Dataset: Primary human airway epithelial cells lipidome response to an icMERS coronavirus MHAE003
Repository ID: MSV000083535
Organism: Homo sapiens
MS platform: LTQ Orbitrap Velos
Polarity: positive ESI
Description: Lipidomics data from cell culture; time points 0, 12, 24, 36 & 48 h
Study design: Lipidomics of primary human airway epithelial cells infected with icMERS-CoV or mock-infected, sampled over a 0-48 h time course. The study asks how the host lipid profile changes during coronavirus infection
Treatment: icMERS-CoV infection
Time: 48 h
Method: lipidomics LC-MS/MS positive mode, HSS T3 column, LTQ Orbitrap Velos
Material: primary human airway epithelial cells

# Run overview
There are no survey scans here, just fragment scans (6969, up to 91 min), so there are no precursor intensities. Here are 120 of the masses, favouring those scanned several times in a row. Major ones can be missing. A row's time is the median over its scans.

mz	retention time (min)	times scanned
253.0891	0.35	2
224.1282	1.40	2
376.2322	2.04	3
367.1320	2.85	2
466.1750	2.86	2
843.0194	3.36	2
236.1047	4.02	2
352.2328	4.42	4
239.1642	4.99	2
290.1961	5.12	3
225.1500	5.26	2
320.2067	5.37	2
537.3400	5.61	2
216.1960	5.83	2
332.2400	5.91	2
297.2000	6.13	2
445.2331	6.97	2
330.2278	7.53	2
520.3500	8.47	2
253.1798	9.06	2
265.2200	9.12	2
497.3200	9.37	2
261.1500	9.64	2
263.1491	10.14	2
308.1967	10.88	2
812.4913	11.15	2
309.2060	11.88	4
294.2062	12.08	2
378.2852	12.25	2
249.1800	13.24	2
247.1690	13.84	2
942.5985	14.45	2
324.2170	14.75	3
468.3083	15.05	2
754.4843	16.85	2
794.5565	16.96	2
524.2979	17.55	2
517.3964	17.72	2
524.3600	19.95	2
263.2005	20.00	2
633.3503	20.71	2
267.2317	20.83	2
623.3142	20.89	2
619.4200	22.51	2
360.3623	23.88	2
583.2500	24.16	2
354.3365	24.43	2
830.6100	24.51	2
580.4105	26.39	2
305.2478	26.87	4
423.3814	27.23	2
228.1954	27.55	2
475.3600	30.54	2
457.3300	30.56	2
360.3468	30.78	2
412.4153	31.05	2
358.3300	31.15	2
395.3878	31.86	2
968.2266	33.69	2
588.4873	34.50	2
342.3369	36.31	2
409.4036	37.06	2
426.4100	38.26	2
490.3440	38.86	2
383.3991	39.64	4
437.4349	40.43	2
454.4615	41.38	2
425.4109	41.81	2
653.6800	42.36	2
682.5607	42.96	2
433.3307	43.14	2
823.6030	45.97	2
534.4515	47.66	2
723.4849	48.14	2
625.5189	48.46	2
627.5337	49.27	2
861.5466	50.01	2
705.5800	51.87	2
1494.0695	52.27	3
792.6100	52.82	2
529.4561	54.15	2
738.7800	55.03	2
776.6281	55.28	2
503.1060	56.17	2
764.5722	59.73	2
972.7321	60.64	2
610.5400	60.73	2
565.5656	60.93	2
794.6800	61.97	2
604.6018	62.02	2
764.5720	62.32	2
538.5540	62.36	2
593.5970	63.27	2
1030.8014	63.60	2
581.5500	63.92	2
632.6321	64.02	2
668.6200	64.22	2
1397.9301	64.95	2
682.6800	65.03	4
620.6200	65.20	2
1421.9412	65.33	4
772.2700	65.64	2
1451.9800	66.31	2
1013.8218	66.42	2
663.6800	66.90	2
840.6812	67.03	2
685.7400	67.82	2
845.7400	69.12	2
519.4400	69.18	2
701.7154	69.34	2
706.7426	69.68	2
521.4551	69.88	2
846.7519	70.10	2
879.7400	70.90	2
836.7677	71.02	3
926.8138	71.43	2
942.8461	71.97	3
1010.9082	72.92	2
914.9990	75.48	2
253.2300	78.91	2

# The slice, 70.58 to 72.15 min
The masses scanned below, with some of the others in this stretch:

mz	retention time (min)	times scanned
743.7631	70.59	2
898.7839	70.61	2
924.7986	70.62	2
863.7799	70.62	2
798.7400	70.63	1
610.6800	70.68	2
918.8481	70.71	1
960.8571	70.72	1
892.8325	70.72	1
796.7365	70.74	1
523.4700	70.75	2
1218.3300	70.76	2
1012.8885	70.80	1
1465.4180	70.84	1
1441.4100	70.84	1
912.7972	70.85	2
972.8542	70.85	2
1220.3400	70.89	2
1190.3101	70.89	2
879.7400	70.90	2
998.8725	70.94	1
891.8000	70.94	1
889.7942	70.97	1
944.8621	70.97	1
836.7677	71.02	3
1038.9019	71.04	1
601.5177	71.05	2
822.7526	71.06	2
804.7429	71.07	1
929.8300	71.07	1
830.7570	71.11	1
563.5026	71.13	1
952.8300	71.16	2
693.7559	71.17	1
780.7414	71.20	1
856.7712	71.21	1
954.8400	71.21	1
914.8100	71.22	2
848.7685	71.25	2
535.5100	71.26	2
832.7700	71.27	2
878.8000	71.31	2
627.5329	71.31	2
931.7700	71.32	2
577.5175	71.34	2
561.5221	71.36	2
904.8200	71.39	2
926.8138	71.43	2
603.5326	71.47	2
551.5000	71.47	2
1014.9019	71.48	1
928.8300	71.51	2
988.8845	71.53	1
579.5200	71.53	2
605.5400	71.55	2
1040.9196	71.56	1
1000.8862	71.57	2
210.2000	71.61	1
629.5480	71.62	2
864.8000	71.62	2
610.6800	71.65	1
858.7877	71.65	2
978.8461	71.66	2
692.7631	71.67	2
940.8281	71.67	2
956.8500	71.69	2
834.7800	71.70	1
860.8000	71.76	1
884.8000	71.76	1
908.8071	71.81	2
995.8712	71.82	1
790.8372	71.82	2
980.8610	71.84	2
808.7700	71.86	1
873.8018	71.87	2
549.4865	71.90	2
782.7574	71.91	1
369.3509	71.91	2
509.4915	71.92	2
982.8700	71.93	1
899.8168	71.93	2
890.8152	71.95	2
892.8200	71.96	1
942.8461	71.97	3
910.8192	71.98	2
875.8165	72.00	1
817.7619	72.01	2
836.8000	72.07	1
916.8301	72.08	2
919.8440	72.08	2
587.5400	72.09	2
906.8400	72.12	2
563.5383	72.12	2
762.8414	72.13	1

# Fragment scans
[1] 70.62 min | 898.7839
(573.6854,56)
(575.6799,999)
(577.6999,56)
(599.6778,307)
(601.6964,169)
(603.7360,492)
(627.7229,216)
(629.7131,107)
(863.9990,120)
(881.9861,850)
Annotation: Best ion formula, uncertain: C57H104NO6+.

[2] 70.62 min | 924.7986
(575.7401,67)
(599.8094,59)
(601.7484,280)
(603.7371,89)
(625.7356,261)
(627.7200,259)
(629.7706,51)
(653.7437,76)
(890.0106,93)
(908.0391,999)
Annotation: Best ion formula, uncertain: C59H106NO6+. Much of the strong signal is not assigned to this ion.

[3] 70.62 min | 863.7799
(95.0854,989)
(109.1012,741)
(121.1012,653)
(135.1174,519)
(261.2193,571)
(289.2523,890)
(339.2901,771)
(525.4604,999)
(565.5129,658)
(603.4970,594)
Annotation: Best ion formula, uncertain: C53H103N2O6+. This ion alone may not settle the call. Confidence 0.62.
Peak formulas, by exact mass: 95.0854 = C7H11+ | 109.1012 = C8H13+ | 121.1012 = C9H13+ | 135.1174 = C10H15+ | 289.2523 = C20H33O+ | 339.2901 = C21H39O3+ | 525.4604 = C31H61N2O4+

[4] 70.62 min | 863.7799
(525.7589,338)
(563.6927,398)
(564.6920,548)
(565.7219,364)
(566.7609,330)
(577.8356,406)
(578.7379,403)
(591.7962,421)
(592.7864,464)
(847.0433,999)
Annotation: Best ion formula, uncertain: C53H103N2O6+. This ion alone may not settle the call.

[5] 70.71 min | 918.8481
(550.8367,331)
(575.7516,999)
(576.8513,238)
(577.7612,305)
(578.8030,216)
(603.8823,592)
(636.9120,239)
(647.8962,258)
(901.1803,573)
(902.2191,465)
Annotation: Best ion formula, uncertain: C58H112NO6+.

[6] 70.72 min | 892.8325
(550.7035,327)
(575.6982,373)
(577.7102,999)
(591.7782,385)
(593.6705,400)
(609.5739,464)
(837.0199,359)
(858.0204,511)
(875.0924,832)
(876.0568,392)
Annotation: Best ion formula, uncertain: C56H110NO6+.

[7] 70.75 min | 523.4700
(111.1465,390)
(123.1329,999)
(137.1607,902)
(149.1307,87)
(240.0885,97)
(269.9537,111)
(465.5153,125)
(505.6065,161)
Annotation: Composition C33H63O4+; not identified further. This scan alone may not settle the call.

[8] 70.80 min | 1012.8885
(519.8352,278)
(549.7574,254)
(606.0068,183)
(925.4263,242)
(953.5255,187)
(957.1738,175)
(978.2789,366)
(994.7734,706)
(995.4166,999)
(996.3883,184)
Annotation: Best ion formula, uncertain: C64H118NO7+. Much of the strong signal is not assigned to this ion.

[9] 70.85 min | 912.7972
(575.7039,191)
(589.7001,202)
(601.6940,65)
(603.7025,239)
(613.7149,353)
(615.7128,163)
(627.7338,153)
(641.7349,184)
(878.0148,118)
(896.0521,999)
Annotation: Best ion formula, uncertain: C58H106NO6+.

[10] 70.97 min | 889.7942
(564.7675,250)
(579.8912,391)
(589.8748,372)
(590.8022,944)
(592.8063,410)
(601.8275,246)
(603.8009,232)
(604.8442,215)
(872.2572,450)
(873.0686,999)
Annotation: Best ion formula, uncertain: C55H105N2O6+. This ion alone may not settle the call. Much of the strong signal is not assigned to this ion.

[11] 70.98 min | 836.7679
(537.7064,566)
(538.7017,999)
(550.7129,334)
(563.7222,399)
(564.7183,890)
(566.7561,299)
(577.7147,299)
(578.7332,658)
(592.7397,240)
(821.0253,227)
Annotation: Composition C52H102NO6+; not identified further. This scan alone may not settle the call.

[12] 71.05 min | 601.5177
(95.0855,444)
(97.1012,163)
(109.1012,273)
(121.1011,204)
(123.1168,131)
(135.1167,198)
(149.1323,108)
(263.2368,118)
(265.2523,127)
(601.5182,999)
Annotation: Likely formula C39H70O5 ([M+H-H2O]+, ion C39H69O4+). Confidence 0.85.
Peak formulas, by exact mass: 95.0855 = C7H11+ | 97.1012 = C7H13+ | 109.1012 = C8H13+ | 121.1011 = C9H13+ | 123.1168 = C9H15+ | 135.1167 = C10H15+ | 149.1323 = C11H17+ | 263.2368 = C18H31O+ | 265.2523 = C18H33O+ | 601.5182 = C39H69O4+ precursor

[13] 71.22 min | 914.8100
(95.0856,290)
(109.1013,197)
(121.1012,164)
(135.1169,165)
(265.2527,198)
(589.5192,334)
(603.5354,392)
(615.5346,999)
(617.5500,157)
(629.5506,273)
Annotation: Best ion formula, uncertain: C58H108NO6+.
Peak formulas, by exact mass: 95.0856 = C7H11+ | 109.1013 = C8H13+ | 121.1012 = C9H13+ | 135.1169 = C10H15+ | 265.2527 = C18H33O+ | 589.5192 = C38H69O4+ | 603.5354 = C39H71O4+ | 615.5346 = C40H71O4+ | 617.5500 = C40H73O4+ | 629.5506 = C41H73O4+

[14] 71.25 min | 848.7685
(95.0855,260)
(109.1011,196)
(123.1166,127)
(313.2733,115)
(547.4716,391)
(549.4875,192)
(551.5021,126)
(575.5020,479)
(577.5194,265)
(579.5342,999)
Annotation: Level 3: TG 50:2 | C53H98O6 | [M+NH4]+. Only the total of carbons and double bonds is known.
Peak formulas, by exact mass: 95.0855 = C7H11+ | 109.1011 = C8H13+ | 123.1166 = C9H15+ | 313.2733 = C19H37O3+ | 547.4716 = C35H63O4+ | 549.4875 = C35H65O4+ | 551.5021 = C35H67O4+ | 575.5020 = C37H67O4+ | 577.5194 = C37H69O4+ | 579.5342 = C37H71O4+

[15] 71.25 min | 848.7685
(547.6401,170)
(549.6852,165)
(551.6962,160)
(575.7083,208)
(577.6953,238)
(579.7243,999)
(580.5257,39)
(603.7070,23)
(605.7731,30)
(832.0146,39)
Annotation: Best ion formula, uncertain: C53H102NO6+.

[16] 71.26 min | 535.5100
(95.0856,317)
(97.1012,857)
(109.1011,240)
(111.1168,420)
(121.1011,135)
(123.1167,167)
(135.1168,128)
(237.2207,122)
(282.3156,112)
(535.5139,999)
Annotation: Best ion formula, uncertain: C35H67O3+. Confidence 0.58.
Peak formulas, by exact mass: 95.0856 = C7H11+ | 97.1012 = C7H13+ | 109.1011 = C8H13+ | 111.1168 = C8H15+ | 121.1011 = C9H13+ | 123.1167 = C9H15+ | 135.1168 = C10H15+ | 237.2207 = C16H29O+ | 535.5139 = C35H67O3+ precursor

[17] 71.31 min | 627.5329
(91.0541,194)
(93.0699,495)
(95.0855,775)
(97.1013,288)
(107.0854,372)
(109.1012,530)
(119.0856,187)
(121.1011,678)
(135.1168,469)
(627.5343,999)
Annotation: Likely formula C41H72O5 ([M+H-H2O]+, ion C41H71O4+). Confidence 0.96.
Peak formulas, by exact mass: 91.0541 = C7H7+ | 93.0699 = C7H9+ | 95.0855 = C7H11+ | 97.1013 = C7H13+ | 107.0854 = C8H11+ | 109.1012 = C8H13+ | 119.0856 = C9H11+ | 121.1011 = C9H13+ | 135.1168 = C10H15+ | 627.5343 = C41H71O4+ precursor

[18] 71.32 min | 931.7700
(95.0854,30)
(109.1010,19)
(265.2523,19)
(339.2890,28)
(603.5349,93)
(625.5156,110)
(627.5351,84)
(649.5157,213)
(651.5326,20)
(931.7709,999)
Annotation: Likely formula C59H104O6 ([M+Na]+, ion C59H104NaO6+). Confidence 0.88. Likely class: Glycerolipids.
Peak formulas, by exact mass: 95.0854 = C7H11+ | 109.1010 = C8H13+ | 265.2523 = C18H33O+ | 339.2890 = C21H39O3+ | 931.7709 = C59H104NaO6+ precursor

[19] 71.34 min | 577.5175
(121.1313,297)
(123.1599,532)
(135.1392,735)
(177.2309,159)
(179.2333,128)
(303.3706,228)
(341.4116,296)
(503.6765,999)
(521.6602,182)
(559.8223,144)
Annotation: Composition C37H69O4+; not identified further. This scan alone may not settle the call.

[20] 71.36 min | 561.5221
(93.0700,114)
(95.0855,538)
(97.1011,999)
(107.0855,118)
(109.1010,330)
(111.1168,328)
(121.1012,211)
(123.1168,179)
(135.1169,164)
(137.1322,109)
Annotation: Tentative formulas, best first: C37H69O3+ 0.74. Assuming C37H69O3+: fragments: 137.1322 C10H17+, 135.1169 C10H15+, 123.1168 C9H15+, 121.1012 C9H13+, 111.1168 C8H15+, 109.1010 C8H13+, 107.0855 C8H11+, 97.1011 C7H13+, 95.0855 C7H11+, 93.0700 C7H9+. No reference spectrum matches.

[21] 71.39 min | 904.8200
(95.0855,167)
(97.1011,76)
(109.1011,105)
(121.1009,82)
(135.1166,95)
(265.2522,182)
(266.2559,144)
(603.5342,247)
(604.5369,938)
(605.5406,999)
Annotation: Best ion formula, uncertain: C57H108NO6+. What was isolated is the M+2 isotope of that ion. Confidence 0.84.

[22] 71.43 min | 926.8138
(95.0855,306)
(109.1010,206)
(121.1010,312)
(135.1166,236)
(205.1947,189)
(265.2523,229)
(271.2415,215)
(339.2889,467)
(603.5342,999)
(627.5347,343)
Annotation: Lipid: TG 56:5 (C59H104O6, [M+NH4]+).
Peak formulas, by exact mass: 95.0855 = C7H11+ | 109.1010 = C8H13+ | 121.1010 = C9H13+ | 135.1166 = C10H15+ | 205.1947 = C15H25+ | 265.2523 = C18H33O+ | 271.2415 = C20H31+ | 339.2889 = C21H39O3+ | 603.5342 = C39H71O4+ | 627.5347 = C41H71O4+

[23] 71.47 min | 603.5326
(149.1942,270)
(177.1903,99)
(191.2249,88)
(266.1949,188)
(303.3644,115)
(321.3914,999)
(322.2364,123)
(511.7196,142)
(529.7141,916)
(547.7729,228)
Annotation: Composition C39H71O4+; not identified further. This scan alone may not settle the call.

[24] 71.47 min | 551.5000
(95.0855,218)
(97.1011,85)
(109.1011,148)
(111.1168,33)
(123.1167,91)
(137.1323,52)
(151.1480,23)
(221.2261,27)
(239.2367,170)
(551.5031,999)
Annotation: Composition C35H67O4+; not identified further. Confidence 1.00.
Peak formulas, by exact mass: 95.0855 = C7H11+ | 97.1011 = C7H13+ | 109.1011 = C8H13+ | 111.1168 = C8H15+ | 123.1167 = C9H15+ | 137.1323 = C10H17+ | 151.1480 = C11H19+ | 221.2261 = C16H29+ | 239.2367 = C16H31O+ | 551.5031 = C35H67O4+ precursor

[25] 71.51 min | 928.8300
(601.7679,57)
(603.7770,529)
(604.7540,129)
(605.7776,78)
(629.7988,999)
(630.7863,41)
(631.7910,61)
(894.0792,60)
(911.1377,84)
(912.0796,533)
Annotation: Best ion formula, uncertain: C59H110NO6+.

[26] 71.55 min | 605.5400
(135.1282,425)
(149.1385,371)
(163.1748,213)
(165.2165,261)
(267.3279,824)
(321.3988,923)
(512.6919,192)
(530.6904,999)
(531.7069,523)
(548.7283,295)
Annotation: Best ion formula, uncertain: C39H71O4+. What was isolated is the M+2 isotope of that ion.

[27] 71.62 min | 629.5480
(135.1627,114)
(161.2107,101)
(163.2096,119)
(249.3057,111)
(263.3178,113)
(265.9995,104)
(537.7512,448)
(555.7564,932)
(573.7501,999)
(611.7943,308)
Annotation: Composition C41H73O4+; not identified further. This scan alone may not settle the call. Much of the strong signal is not assigned to this ion.

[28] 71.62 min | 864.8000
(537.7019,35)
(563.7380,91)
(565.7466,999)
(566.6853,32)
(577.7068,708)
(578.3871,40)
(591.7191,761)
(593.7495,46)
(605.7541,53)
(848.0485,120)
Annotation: Best ion formula, uncertain: C54H106NO6+.

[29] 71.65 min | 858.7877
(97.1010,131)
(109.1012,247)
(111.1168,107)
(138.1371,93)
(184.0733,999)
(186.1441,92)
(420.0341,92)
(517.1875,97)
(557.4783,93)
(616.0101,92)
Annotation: By mass alone: 111.1168 C8H15+, 109.1012 C8H13+, 97.1010 C7H13+. No confident formula. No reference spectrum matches.

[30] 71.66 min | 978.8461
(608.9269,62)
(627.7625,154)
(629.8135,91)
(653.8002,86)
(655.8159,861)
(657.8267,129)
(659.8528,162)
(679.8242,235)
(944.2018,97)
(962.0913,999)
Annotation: Best ion formula, uncertain: C63H112NO6+.

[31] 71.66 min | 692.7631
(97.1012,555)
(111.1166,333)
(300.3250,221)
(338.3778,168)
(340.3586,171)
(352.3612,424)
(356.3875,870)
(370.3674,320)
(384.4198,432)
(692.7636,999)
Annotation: Reads as inorganic or metal-containing ion. This scan alone may not settle the call. Confidence 0.76.

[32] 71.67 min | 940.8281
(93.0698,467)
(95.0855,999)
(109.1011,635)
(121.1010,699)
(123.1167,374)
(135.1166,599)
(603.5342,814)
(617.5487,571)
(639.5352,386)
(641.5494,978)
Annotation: [M+NH4]+ of TG 57:5, C60H106O6 (rule-based lipid annotation).
Peak formulas, by exact mass: 93.0698 = C7H9+ | 95.0855 = C7H11+ | 109.1011 = C8H13+ | 121.1010 = C9H13+ | 123.1167 = C9H15+ | 135.1166 = C10H15+ | 603.5342 = C39H71O4+ | 617.5487 = C40H73O4+ | 639.5352 = C42H71O4+ | 641.5494 = C42H73O4+

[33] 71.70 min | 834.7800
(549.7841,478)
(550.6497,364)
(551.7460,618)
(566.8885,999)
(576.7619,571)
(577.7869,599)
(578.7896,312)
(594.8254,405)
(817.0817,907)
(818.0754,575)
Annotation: Best ion formula, uncertain: C53H102NO5+. What was isolated is the M+2 isotope of that ion.

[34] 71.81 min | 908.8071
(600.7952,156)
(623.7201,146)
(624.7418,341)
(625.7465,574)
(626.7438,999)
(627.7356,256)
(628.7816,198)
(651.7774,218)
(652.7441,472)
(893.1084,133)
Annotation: Best ion formula, uncertain: C57H107NNaO5+. This ion alone may not settle the call.

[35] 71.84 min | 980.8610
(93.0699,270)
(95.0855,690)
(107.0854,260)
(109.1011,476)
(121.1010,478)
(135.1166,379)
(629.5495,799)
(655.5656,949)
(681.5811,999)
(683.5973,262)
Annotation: Lipid: TG 60:6 (C63H110O6, [M+NH4]+). Only the total of carbons and double bonds is known.
Peak formulas, by exact mass: 93.0699 = C7H9+ | 95.0855 = C7H11+ | 107.0854 = C8H11+ | 109.1011 = C8H13+ | 121.1010 = C9H13+ | 135.1166 = C10H15+ | 629.5495 = C41H73O4+ | 655.5656 = C43H75O4+ | 681.5811 = C45H77O4+ | 683.5973 = C45H79O4+

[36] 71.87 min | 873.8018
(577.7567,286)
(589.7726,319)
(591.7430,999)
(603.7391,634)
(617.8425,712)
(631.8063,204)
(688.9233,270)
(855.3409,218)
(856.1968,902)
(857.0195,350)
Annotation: Best ion formula, uncertain: C55H105N2O5+. This ion alone may not settle the call.

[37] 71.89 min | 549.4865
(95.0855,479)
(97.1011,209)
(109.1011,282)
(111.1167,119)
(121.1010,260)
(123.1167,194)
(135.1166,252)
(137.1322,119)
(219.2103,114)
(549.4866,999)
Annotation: Likely formula C35H66O5 ([M+H-H2O]+, ion C35H65O4+). Confidence 0.92.
Peak formulas, by exact mass: 95.0855 = C7H11+ | 97.1011 = C7H13+ | 109.1011 = C8H13+ | 111.1167 = C8H15+ | 121.1010 = C9H13+ | 123.1167 = C9H15+ | 135.1166 = C10H15+ | 137.1322 = C10H17+ | 219.2103 = C16H27+ | 549.4866 = C35H65O4+ precursor

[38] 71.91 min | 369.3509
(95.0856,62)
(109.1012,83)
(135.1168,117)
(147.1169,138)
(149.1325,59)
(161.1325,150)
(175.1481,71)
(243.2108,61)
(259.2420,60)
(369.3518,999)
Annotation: Composition C27H45+; not identified further. Confidence 1.00. Likely class: Steroids and steroid derivatives.
Peak formulas, by exact mass: 95.0856 = C7H11+ | 109.1012 = C8H13+ | 135.1168 = C10H15+ | 147.1169 = C11H15+ | 149.1325 = C11H17+ | 161.1325 = C12H17+ | 175.1481 = C13H19+ loss of C14H26 | 243.2108 = C18H27+ loss of C9H18 | 259.2420 = C19H31+ loss of C8H14 | 369.3518 = C27H45+ precursor

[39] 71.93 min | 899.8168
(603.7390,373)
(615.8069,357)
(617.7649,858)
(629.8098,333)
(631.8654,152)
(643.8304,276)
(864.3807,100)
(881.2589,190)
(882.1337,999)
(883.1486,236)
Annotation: Best ion formula, uncertain: C57H107N2O5+. This ion alone may not settle the call.

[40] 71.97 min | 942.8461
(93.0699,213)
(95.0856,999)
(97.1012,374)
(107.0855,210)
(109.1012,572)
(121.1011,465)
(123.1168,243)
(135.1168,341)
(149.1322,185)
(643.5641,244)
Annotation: Lipid: TG 57:4 (C60H108O6, [M+NH4]+). Sum composition; the individual chains are not resolved.
Peak formulas, by exact mass: 93.0699 = C7H9+ | 95.0856 = C7H11+ | 97.1012 = C7H13+ | 107.0855 = C8H11+ | 109.1012 = C8H13+ | 121.1011 = C9H13+ | 123.1168 = C9H15+ | 135.1168 = C10H15+ | 149.1322 = C11H17+ | 643.5641 = C42H75O4+

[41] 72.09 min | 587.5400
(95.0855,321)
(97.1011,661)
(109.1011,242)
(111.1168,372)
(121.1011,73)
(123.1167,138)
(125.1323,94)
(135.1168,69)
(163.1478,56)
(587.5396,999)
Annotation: Best ion formula, uncertain: C39H71O3+. This ion alone may not settle the call. Confidence 0.64.
Peak formulas, by exact mass: 95.0855 = C7H11+ | 97.1011 = C7H13+ | 109.1011 = C8H13+ | 111.1168 = C8H15+ | 121.1011 = C9H13+ | 123.1167 = C9H15+ | 125.1323 = C9H17+ | 135.1168 = C10H15+ | 163.1478 = C12H19+ | 587.5396 = C39H71O3+ precursor

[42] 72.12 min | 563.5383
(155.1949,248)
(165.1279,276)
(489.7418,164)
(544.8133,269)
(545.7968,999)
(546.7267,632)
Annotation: Reads as inorganic or metal-containing ion. Confidence 0.65.

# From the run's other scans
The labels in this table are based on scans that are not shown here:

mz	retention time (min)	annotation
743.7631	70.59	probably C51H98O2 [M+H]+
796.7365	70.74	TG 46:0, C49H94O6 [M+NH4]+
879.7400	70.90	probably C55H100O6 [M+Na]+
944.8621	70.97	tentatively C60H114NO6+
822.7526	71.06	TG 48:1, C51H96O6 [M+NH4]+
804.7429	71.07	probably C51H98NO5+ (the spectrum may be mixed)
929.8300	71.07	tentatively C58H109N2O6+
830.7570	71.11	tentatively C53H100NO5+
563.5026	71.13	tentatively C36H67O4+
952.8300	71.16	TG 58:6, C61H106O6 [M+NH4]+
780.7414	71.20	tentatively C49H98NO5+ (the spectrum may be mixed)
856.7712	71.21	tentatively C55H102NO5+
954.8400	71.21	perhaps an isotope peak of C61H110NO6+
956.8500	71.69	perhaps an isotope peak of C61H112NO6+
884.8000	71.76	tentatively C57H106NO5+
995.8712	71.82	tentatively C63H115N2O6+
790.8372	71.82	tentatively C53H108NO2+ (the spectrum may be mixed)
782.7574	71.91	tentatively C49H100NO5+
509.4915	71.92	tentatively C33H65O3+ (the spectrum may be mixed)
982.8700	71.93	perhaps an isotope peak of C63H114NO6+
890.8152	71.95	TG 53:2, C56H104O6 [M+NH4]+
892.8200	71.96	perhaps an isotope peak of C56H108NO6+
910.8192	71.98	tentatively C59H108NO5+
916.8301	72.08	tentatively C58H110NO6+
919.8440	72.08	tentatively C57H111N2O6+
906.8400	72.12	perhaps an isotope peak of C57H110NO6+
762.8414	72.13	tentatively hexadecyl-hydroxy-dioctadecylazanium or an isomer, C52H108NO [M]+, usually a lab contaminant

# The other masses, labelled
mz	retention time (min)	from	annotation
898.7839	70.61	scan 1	tentatively C57H104NO6+
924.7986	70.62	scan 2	tentatively C59H106NO6+ (the spectrum may be mixed)
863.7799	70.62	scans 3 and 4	tentatively C53H103N2O6+
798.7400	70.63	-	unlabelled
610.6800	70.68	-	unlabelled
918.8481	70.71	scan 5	tentatively C58H112NO6+
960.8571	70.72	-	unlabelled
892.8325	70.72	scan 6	tentatively C56H110NO6+
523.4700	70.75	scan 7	probably C33H63O4+
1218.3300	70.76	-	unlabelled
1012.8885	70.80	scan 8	tentatively C64H118NO7+ (the spectrum may be mixed)
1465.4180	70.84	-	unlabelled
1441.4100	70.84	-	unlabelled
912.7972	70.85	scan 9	tentatively C58H106NO6+
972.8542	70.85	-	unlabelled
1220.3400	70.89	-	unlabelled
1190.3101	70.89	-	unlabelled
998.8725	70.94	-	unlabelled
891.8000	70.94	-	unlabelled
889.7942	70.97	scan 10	tentatively C55H105N2O6+ (the spectrum may be mixed)
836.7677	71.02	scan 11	probably C52H102NO6+
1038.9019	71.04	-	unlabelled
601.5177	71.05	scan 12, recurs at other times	probably C39H70O5 [M+H-H2O]+ (perhaps background, or a peak's tail)
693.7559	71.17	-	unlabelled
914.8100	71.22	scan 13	tentatively C58H108NO6+
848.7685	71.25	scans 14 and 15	TG 50:2, C53H98O6 [M+NH4]+
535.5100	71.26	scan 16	tentatively C35H67O3+
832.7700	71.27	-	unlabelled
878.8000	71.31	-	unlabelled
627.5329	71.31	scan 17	probably C41H72O5 [M+H-H2O]+
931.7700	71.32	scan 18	probably C59H104O6 [M+Na]+
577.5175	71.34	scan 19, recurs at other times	probably C37H69O4+ (perhaps background, or a peak's tail)
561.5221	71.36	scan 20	unlabelled
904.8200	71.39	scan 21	perhaps an isotope peak of C57H108NO6+
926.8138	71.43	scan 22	TG 56:5, C59H104O6 [M+NH4]+
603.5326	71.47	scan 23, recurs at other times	probably C39H71O4+ (perhaps background, or a peak's tail)
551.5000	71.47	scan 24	C35H67O4+
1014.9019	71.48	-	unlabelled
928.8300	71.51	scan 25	tentatively C59H110NO6+
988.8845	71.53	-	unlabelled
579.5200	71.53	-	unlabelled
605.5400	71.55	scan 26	perhaps an isotope peak of C39H71O4+
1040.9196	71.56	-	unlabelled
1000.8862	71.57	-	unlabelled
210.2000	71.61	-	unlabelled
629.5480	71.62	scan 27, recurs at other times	probably C41H73O4+ (the spectrum may be mixed) (perhaps background, or a peak's tail)
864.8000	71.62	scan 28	tentatively C54H106NO6+
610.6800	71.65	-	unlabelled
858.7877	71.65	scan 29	unlabelled
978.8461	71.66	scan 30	tentatively C63H112NO6+
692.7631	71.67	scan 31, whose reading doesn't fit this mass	unlabelled
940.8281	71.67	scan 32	TG 57:5, C60H106O6 [M+NH4]+
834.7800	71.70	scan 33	perhaps an isotope peak of C53H102NO5+
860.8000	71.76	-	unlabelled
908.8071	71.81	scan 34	tentatively C57H107NNaO5+
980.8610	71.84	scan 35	TG 60:6, C63H110O6 [M+NH4]+
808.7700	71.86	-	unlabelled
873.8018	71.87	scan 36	tentatively C55H105N2O5+
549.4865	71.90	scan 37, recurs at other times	probably C35H66O5 [M+H-H2O]+ (perhaps background, or a peak's tail)
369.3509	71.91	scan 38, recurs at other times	C27H45+ (perhaps background, or a peak's tail)
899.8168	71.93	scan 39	tentatively C57H107N2O5+
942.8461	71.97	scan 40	TG 57:4, C60H108O6 [M+NH4]+
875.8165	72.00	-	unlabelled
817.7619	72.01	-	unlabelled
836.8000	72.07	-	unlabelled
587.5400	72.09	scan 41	tentatively C39H71O3+
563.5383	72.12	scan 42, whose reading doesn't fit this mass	unlabelled